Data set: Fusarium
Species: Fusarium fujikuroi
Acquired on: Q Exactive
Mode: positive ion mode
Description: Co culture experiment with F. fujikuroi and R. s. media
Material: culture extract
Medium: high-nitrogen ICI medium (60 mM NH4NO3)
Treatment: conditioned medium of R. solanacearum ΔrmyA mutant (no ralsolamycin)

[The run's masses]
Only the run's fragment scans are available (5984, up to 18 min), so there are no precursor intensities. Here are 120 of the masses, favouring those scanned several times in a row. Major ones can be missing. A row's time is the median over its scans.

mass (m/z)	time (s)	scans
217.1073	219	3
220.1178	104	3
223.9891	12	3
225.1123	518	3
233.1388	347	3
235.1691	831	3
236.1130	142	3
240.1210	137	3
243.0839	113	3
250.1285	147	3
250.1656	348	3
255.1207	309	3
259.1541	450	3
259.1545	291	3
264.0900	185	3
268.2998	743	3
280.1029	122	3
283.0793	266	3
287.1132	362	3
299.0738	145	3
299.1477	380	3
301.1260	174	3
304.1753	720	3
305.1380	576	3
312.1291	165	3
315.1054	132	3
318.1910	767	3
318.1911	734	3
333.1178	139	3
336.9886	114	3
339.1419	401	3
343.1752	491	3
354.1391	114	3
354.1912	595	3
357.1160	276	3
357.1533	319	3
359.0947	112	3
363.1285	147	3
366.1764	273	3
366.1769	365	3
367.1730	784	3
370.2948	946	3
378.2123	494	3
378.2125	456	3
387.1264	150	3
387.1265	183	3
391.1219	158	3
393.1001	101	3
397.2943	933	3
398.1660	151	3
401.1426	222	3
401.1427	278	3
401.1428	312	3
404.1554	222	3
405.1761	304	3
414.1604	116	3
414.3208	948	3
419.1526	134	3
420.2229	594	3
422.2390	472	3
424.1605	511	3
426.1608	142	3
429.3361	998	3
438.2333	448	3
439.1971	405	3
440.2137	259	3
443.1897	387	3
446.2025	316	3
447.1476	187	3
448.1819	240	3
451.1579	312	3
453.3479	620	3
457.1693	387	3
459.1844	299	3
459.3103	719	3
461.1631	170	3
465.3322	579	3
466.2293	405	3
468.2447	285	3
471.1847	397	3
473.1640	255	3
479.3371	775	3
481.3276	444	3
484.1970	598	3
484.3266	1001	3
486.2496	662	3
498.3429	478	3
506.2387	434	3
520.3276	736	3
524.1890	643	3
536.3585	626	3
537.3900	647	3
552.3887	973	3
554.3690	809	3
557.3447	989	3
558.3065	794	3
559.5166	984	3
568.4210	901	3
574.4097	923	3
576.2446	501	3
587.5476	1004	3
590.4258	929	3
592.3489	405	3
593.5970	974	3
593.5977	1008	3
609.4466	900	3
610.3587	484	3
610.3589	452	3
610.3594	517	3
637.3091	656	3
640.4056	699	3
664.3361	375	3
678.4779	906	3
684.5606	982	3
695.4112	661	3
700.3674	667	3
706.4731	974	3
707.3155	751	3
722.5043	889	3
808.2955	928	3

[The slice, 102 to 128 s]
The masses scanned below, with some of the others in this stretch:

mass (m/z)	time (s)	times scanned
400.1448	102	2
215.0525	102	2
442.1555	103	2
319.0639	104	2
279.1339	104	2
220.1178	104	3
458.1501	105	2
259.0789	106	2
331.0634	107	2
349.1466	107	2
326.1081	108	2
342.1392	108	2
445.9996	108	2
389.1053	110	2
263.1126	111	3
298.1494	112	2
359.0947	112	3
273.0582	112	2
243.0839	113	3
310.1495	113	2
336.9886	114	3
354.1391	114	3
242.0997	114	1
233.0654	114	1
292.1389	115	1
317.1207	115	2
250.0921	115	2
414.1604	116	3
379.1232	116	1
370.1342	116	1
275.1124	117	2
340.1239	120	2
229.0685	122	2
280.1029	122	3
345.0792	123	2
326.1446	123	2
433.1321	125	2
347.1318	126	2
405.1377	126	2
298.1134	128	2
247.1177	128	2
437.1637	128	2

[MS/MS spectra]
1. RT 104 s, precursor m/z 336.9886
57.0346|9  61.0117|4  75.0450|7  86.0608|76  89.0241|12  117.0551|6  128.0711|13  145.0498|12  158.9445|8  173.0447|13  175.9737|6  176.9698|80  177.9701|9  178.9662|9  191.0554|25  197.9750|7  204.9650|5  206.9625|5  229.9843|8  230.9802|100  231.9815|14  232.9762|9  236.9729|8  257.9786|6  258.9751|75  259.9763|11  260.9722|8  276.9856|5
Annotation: Likely inorganic or metal-containing ion. Confidence 0.80.

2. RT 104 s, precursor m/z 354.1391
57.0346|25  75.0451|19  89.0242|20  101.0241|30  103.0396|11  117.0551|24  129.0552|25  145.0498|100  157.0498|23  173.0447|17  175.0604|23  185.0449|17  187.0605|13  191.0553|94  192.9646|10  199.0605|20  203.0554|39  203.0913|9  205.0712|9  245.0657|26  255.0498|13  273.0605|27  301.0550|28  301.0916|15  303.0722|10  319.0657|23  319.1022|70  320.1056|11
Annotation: Ion formula probably C13H24NO10+. Confidence 0.68.
Peaks: 57.0346 C3H5O+; 75.0451 C3H7O2+; 89.0242 C3H5O3+; 101.0241 C4H5O3+; 103.0396 C4H7O3+; 117.0551 C5H9O3+; 129.0552 C6H9O3+; 145.0498 C6H9O4+; 157.0498 C7H9O4+ (C6H15NO6 lost); 173.0447 C7H9O5+ (C6H15NO5 lost); 175.0604 C7H11O5+ (C6H13NO5 lost); 185.0449 C8H9O5+; 187.0605 C8H11O5+ (C5H13NO5 lost); 191.0553 C7H11O6+ (C6H13NO4 lost); 203.0554 C8H11O6+ (C5H13NO4 lost); 203.0913 C9H15O5+ (C4H9NO5 lost); 205.0712 C8H13O6+ (C5H11NO4 lost); 245.0657 C10H13O7+; 255.0498 C11H11O7+; 273.0605 C11H13O8+; 301.0916 C13H17O8+ (2 H2O + NH3 lost); 319.1022 C13H19O9+ (H2O + NH3 lost)

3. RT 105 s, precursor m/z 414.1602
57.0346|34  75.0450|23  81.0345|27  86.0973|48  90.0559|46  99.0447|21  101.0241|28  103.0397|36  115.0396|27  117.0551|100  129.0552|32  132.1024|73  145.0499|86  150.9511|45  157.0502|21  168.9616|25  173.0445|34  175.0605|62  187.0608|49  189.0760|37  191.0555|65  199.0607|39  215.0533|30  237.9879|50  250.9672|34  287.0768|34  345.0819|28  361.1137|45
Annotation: Ion formula probably C15H28NO12+. Confidence 0.84.
Peaks: 57.0346 C3H5O+; 75.0450 C3H7O2+; 81.0345 C5H5O+; 99.0447 C5H7O2+; 101.0241 C4H5O3+; 103.0397 C4H7O3+; 115.0396 C5H7O3+; 117.0551 C5H9O3+; 129.0552 C6H9O3+; 145.0499 C6H9O4+; 157.0502 C7H9O4+; 173.0445 C7H9O5+; 175.0605 C7H11O5+; 187.0608 C8H11O5+; 189.0760 C8H13O5+; 191.0555 C7H11O6+; 199.0607 C9H11O5+; 287.0768 C12H15O8+; 361.1137 C15H21O10+ (2 H2O + NH3 lost)

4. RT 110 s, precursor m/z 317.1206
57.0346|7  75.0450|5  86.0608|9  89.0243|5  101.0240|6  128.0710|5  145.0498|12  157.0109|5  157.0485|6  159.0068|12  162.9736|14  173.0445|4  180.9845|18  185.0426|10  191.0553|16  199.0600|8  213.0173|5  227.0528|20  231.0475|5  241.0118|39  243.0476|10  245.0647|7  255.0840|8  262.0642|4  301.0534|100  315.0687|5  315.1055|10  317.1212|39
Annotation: Small ions: 101.0240 C4H5O3+, 86.0608 C4H8NO+, 75.0450 C3H7O2+, 57.0346 C3H5O+. Formula: undetermined. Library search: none.

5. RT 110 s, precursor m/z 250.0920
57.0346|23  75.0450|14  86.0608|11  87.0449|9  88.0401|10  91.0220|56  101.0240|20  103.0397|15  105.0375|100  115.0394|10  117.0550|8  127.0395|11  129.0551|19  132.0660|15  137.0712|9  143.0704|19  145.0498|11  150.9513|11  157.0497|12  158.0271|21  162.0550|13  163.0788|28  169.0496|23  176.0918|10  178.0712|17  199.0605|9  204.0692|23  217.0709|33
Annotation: Neutral losses: C2H2O3 to 176.0918. Small ions: 132.0660 C5H10NO3+, 117.0550 C5H9O3+, 115.0394 C5H7O3+, 103.0397 C4H7O3+, 101.0240 C4H5O3+, 88.0401 C3H6NO2+, 87.0449 C4H7O2+, 86.0608 C4H8NO+, 75.0450 C3H7O2+, 57.0346 C3H5O+. Formula: undetermined. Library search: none.

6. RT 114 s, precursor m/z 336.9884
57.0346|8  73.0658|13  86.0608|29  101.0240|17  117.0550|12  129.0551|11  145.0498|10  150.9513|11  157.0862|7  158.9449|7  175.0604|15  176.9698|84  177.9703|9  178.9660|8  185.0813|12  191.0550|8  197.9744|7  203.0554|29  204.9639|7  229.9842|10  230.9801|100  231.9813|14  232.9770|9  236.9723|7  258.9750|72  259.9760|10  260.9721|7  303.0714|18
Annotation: Likely inorganic or metal-containing ion. Confidence 0.80.

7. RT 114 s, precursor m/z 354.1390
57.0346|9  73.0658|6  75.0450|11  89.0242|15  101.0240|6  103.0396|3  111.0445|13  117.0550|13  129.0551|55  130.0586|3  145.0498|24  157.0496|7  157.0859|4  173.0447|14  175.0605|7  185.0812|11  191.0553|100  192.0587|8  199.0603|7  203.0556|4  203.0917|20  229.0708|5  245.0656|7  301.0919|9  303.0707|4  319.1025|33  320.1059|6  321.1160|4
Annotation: C13H24NO10+; most likely C13H20O10 as [M+NH4]+. No structure assigned. Confidence 0.77.
Peaks: 57.0346 C3H5O+; 73.0658 C4H9O+; 75.0450 C3H7O2+; 89.0242 C3H5O3+; 101.0240 C4H5O3+; 111.0445 C6H7O2+; 117.0550 C5H9O3+; 129.0551 C6H9O3+; 145.0498 C6H9O4+; 157.0496 C7H9O4+ (C6H15NO6 lost); 173.0447 C7H9O5+ (C6H15NO5 lost); 175.0605 C7H11O5+ (C6H13NO5 lost); 185.0812 C9H13O4+ (C4H11NO6 lost); 191.0553 C7H11O6+ (C6H13NO4 lost); 203.0556 C8H11O6+ (C5H13NO4 lost); 203.0917 C9H15O5+ (C4H9NO5 lost); 229.0708 C10H13O6+; 245.0656 C10H13O7+; 301.0919 C13H17O8+ (2 H2O + NH3 lost); 319.1025 C13H19O9+ (H2O + NH3 lost)

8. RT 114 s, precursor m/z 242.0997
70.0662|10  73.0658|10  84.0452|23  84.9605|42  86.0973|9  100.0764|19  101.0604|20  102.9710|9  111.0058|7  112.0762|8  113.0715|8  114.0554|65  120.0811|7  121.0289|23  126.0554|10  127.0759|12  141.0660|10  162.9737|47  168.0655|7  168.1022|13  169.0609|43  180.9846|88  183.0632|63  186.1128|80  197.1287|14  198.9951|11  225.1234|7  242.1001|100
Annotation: Ion formula probably C9H17NNaO5+. Another ion of the same compound would help confirm this. Confidence 0.79.
Peaks: 70.0662 C4H8N+ (C5H9NaO5 lost); 73.0658 C4H9O+ (C5H8NNaO4 lost); 84.0452 C4H6NO+ (C5H11NaO4 lost); 86.0973 C5H12N+ (C4H5NaO5 lost); 100.0764 C5H10NO+ (C4H7NaO4 lost); 101.0604 C5H9O2+ (C4H8NNaO3 lost); 111.0058 C3H4NaO3+ (C6H13NO2 lost); 112.0762 C6H10NO+ (C3H7NaO4 lost); 114.0554 C5H8NO2+ (C4H9NaO3 lost); 120.0811 C8H10N+; 121.0289 C7H5O2+; 126.0554 C6H8NO2+; 127.0759 C7H11O2+ (C2H6NNaO3 lost); 168.0655 C8H10NO3+; 168.1022 C9H14NO2+; 183.0632 C7H12NaO4+ (C2H5NO lost); 242.1001 precursor

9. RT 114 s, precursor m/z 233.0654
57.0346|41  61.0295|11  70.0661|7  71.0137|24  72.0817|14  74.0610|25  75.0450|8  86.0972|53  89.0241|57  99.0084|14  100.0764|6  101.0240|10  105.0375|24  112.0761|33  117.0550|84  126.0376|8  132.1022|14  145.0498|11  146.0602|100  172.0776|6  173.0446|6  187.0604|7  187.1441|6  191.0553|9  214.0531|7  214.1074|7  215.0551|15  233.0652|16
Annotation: Neutral losses: H2O to 215.0551, C6H10O5 to 71.0137, C6H8O6 to 57.0346. Small ions: 117.0550 C5H9O3+, 101.0240 C4H5O3+, 99.0084 C4H3O3+, 89.0241 C3H5O3+, 75.0450 C3H7O2+, 74.0610 C3H8NO+, 71.0137 C3H3O2+, 70.0661 C4H8N+, 61.0295 C2H5O2+, 57.0346 C3H5O+. Formula: undetermined. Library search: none.

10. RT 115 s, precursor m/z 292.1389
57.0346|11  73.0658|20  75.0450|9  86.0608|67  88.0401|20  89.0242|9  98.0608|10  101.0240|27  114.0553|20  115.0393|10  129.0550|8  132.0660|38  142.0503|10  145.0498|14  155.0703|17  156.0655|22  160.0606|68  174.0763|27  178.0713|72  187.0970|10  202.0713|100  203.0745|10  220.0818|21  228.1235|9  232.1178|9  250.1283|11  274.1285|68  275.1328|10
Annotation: C12H22NO7+; most likely C12H21NO7 as [M+H]+. No structure assigned. Confidence 1.00. Class: Carboxylic acids and derivatives.
Peaks: 57.0346 C3H5O+; 73.0658 C4H9O+; 75.0450 C3H7O2+; 86.0608 C4H8NO+; 88.0401 C3H6NO2+; 89.0242 C3H5O3+; 98.0608 C5H8NO+ (C7H14O6 lost); 101.0240 C4H5O3+ (C8H17NO4 lost); 114.0553 C5H8NO2+ (C7H14O5 lost); 115.0393 C5H7O3+ (C7H15NO4 lost); 129.0550 C6H9O3+ (C6H13NO4 lost); 132.0660 C5H10NO3+ (C7H12O4 lost); 142.0503 C6H8NO3+ (C6H14O4 lost); 145.0498 C6H9O4+ (C6H13NO3 lost); 155.0703 C8H11O3+ (C4H11NO4 lost); 156.0655 C7H10NO3+ (C5H12O4 lost); 160.0606 C6H10NO4+ (C6H12O3 lost); 174.0763 C7H12NO4+ (C5H10O3 lost); 178.0713 C6H12NO5+ (C6H10O2 lost); 187.0970 C9H15O4+ (C3H7NO3 lost); 202.0713 C8H12NO5+ (C4H10O2 lost); 220.0818 C8H14NO6+ (C4H8O lost); 228.1235 C11H18NO4+ (CH2O2 + H2O lost); 232.1178 C10H18NO5+ (C2H4O2 lost); 250.1283 C10H20NO6+ (C2H2O lost); 274.1285 C12H20NO6+ (H2O lost)

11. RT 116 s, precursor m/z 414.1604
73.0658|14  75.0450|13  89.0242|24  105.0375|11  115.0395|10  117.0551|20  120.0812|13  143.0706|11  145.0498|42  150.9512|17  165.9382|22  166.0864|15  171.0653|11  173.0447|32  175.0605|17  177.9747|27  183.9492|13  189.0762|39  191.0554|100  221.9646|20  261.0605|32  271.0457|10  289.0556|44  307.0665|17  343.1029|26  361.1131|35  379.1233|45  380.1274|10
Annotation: C15H28NO12+; most likely C15H24O12 as [M+NH4]+. No structure assigned. Confidence 0.84.
Peaks: 73.0658 C4H9O+; 75.0450 C3H7O2+; 89.0242 C3H5O3+; 115.0395 C5H7O3+; 117.0551 C5H9O3+; 145.0498 C6H9O4+; 166.0864 C9H12NO2+; 171.0653 C8H11O4+; 173.0447 C7H9O5+; 175.0605 C7H11O5+; 177.9747 C4H2O8+•; 189.0762 C8H13O5+; 191.0554 C7H11O6+; 343.1029 C15H19O9+; 361.1131 C15H21O10+ (2 H2O + NH3 lost); 379.1233 C15H23O11+ (H2O + NH3 lost)

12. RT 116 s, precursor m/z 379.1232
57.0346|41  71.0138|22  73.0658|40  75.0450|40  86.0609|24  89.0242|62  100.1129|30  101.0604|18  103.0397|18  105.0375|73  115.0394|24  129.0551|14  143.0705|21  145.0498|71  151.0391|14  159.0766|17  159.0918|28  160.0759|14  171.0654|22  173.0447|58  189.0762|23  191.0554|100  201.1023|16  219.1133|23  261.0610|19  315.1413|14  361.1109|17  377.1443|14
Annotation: Comes out with scan 11, and the two masses fit one molecule, C15H24O12, as [M+NH4]+ there and [M+H-H2O]+ here. Going by this scan only: Small ions: 159.0918 C10H11N2+, 159.0766 C6H11N2O3+, 115.0394 C5H7O3+, 103.0397 C4H7O3+, 101.0604 C5H9O2+, 100.1129 C6H14N+, 89.0242 C3H5O3+, 86.0609 C4H8NO+, 75.0450 C3H7O2+, 73.0658 C4H9O+, 71.0138 C3H3O2+, 57.0346 C3H5O+. Formula: undetermined. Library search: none.

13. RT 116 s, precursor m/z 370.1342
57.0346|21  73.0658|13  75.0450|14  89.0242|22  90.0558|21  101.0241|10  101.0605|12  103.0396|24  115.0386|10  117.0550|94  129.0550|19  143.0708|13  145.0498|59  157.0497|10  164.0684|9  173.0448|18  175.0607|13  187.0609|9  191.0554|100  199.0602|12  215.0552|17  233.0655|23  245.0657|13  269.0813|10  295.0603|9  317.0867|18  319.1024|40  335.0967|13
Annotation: Composition C13H24NO11+; not identified further. Confidence 0.99.
Peaks: 57.0346 C3H5O+; 73.0658 C4H9O+; 75.0450 C3H7O2+; 89.0242 C3H5O3+; 101.0241 C4H5O3+; 101.0605 C5H9O2+; 103.0396 C4H7O3+; 115.0386 C5H7O3+; 117.0550 C5H9O3+; 129.0550 C6H9O3+; 145.0498 C6H9O4+; 157.0497 C7H9O4+; 173.0448 C7H9O5+ (C6H15NO6 lost); 175.0607 C7H11O5+ (C6H13NO6 lost); 187.0609 C8H11O5+ (C5H13NO6 lost); 191.0554 C7H11O6+ (C6H13NO5 lost); 199.0602 C9H11O5+; 233.0655 C9H13O7+ (C4H11NO4 lost); 245.0657 C10H13O7+; 317.0867 C13H17O9+ (2 H2O + NH3 lost); 335.0967 C13H19O10+ (H2O + NH3 lost)

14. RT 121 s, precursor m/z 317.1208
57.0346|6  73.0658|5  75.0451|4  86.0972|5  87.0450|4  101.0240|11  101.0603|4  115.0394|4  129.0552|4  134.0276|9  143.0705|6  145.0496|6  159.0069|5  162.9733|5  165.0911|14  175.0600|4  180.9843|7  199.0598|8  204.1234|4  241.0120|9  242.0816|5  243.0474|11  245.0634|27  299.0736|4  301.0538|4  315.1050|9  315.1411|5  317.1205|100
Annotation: Small ions: 115.0394 C5H7O3+, 101.0240 C4H5O3+, 87.0450 C4H7O2+, 86.0972 C5H12N+, 75.0451 C3H7O2+, 73.0658 C4H9O+, 57.0346 C3H5O+. Formula: undetermined. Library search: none.

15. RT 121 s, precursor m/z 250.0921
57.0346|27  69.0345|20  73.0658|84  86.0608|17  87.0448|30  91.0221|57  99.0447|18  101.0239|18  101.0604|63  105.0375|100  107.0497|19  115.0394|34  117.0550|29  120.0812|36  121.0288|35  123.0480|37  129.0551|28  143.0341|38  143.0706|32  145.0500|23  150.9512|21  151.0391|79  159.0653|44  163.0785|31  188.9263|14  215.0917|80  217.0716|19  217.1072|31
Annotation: Small ions: 117.0550 C5H9O3+, 115.0394 C5H7O3+, 101.0604 C5H9O2+, 101.0239 C4H5O3+, 99.0447 C5H7O2+, 87.0448 C4H7O2+, 86.0608 C4H8NO+, 73.0658 C4H9O+, 69.0345 C4H5O+, 57.0346 C3H5O+. Formula: undetermined. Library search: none.

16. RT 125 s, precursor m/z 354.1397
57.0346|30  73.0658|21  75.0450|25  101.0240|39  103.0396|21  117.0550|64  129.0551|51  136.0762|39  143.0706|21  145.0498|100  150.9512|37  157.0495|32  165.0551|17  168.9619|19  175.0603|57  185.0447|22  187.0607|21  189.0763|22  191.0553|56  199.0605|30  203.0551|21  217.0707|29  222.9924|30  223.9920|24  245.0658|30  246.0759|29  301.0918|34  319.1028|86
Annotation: Composition C13H24NO10+; not identified further. This scan alone may not settle the call. Confidence 0.95.
Peaks: 57.0346 C3H5O+; 73.0658 C4H9O+; 75.0450 C3H7O2+; 101.0240 C4H5O3+; 103.0396 C4H7O3+; 117.0550 C5H9O3+; 129.0551 C6H9O3+; 145.0498 C6H9O4+; 157.0495 C7H9O4+ (C6H15NO6 lost); 165.0551 C9H9O3+; 175.0603 C7H11O5+ (C6H13NO5 lost); 185.0447 C8H9O5+; 187.0607 C8H11O5+ (C5H13NO5 lost); 189.0763 C8H13O5+ (C5H11NO5 lost); 191.0553 C7H11O6+ (C6H13NO4 lost); 203.0551 C8H11O6+ (C5H13NO4 lost); 217.0707 C9H13O6+ (C4H11NO4 lost); 245.0658 C10H13O7+; 246.0759 C10H14O7+•; 301.0918 C13H17O8+ (2 H2O + NH3 lost); 319.1028 C13H19O9+ (H2O + NH3 lost)

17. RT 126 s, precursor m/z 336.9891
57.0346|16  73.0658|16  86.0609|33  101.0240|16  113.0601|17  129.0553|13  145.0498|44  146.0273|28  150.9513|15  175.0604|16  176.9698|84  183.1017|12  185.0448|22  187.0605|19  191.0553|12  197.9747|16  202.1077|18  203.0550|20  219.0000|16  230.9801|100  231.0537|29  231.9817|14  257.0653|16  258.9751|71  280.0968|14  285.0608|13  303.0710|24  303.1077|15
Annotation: Likely inorganic or metal-containing ion. This scan alone may not settle the call. Confidence 0.77.

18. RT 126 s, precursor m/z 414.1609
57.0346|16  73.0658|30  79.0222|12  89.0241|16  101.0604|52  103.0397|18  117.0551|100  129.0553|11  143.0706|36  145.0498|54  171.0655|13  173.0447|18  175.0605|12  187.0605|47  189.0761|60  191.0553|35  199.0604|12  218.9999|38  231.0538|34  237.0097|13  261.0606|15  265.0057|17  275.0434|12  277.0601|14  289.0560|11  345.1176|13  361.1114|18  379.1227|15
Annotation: C15H28NO12+; most likely C15H24O12 as [M+NH4]+. No structure assigned. This scan alone may not settle the call. Confidence 0.74.
Peaks: 57.0346 C3H5O+; 73.0658 C4H9O+; 89.0241 C3H5O3+; 101.0604 C5H9O2+; 103.0397 C4H7O3+; 117.0551 C5H9O3+; 129.0553 C6H9O3+; 145.0498 C6H9O4+; 171.0655 C8H11O4+; 173.0447 C7H9O5+; 175.0605 C7H11O5+; 187.0605 C8H11O5+; 189.0761 C8H13O5+; 191.0553 C7H11O6+; 199.0604 C9H11O5+; 379.1227 C15H23O11+ (H2O + NH3 lost)

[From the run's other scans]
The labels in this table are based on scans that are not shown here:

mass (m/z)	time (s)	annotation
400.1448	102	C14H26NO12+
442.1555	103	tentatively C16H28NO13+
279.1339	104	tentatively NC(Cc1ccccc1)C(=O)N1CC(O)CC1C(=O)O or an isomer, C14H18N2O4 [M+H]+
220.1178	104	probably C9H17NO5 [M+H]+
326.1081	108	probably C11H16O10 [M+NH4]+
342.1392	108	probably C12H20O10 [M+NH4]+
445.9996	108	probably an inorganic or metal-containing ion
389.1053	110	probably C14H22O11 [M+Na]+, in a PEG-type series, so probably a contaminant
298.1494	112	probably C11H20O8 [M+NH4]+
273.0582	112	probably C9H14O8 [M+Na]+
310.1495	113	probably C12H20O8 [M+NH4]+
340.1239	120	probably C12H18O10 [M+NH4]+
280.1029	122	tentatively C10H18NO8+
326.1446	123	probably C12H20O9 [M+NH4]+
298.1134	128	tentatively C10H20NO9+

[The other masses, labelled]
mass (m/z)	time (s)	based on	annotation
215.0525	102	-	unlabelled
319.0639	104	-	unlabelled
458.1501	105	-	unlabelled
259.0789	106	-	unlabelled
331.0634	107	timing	probably [M+Na]+ of the molecule that gives 326.1081 (C11H16O10)
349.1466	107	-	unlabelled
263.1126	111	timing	probably [M+H-H2O]+ of the molecule that gives 298.1494 (C11H20O8)
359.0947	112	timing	probably [M+Na]+ of the molecule that gives 354.1391 (C13H20O10)
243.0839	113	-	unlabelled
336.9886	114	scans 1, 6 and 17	probably an inorganic or metal-containing ion
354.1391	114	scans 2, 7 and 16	probably C13H20O10 [M+NH4]+
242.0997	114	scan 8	tentatively C9H17NNaO5+
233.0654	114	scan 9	unlabelled
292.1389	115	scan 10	probably C12H21NO7 [M+H]+
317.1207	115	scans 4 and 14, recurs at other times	unlabelled (perhaps background, or a peak's tail)
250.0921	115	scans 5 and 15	unlabelled
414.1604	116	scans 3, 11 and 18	probably C15H24O12 [M+NH4]+
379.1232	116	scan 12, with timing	probably [M+H-H2O]+ of the molecule that gives 414.1604 (C15H24O12)
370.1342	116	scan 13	C13H24NO11+
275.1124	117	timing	probably [M+H-H2O]+ of the molecule that gives 310.1495 (C12H20O8)
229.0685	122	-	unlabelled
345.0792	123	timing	probably [M+Na]+ of the molecule that gives 340.1239 (C12H18O10)
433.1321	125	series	probably an ethoxylated polymer, one of a series with steps of C2H4O
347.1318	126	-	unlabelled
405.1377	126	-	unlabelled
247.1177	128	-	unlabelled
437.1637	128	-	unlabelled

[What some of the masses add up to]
- At 108 s, 2 masses probably come from one molecule, C11H16O10: 326.1081 [M+NH4]+ and 331.0634 [M+Na]+.
- At 112 s, 2 masses probably come from one molecule, C11H20O8: 298.1494 [M+NH4]+ and 263.1126 [M+H-H2O]+.
- At 113 s, 2 masses probably come from one molecule, C12H20O8: 310.1495 [M+NH4]+ and 275.1124 [M+H-H2O]+.
- At 114 s, 2 masses probably come from one molecule, C13H20O10: 354.1391 [M+NH4]+ and 359.0947 [M+Na]+.
- At 116 s, 2 masses probably come from one molecule, C15H24O12: 414.1604 [M+NH4]+ and 379.1232 [M+H-H2O]+.
- At 120 s, 2 masses probably come from one molecule, C12H18O10: 340.1239 [M+NH4]+ and 345.0792 [M+Na]+.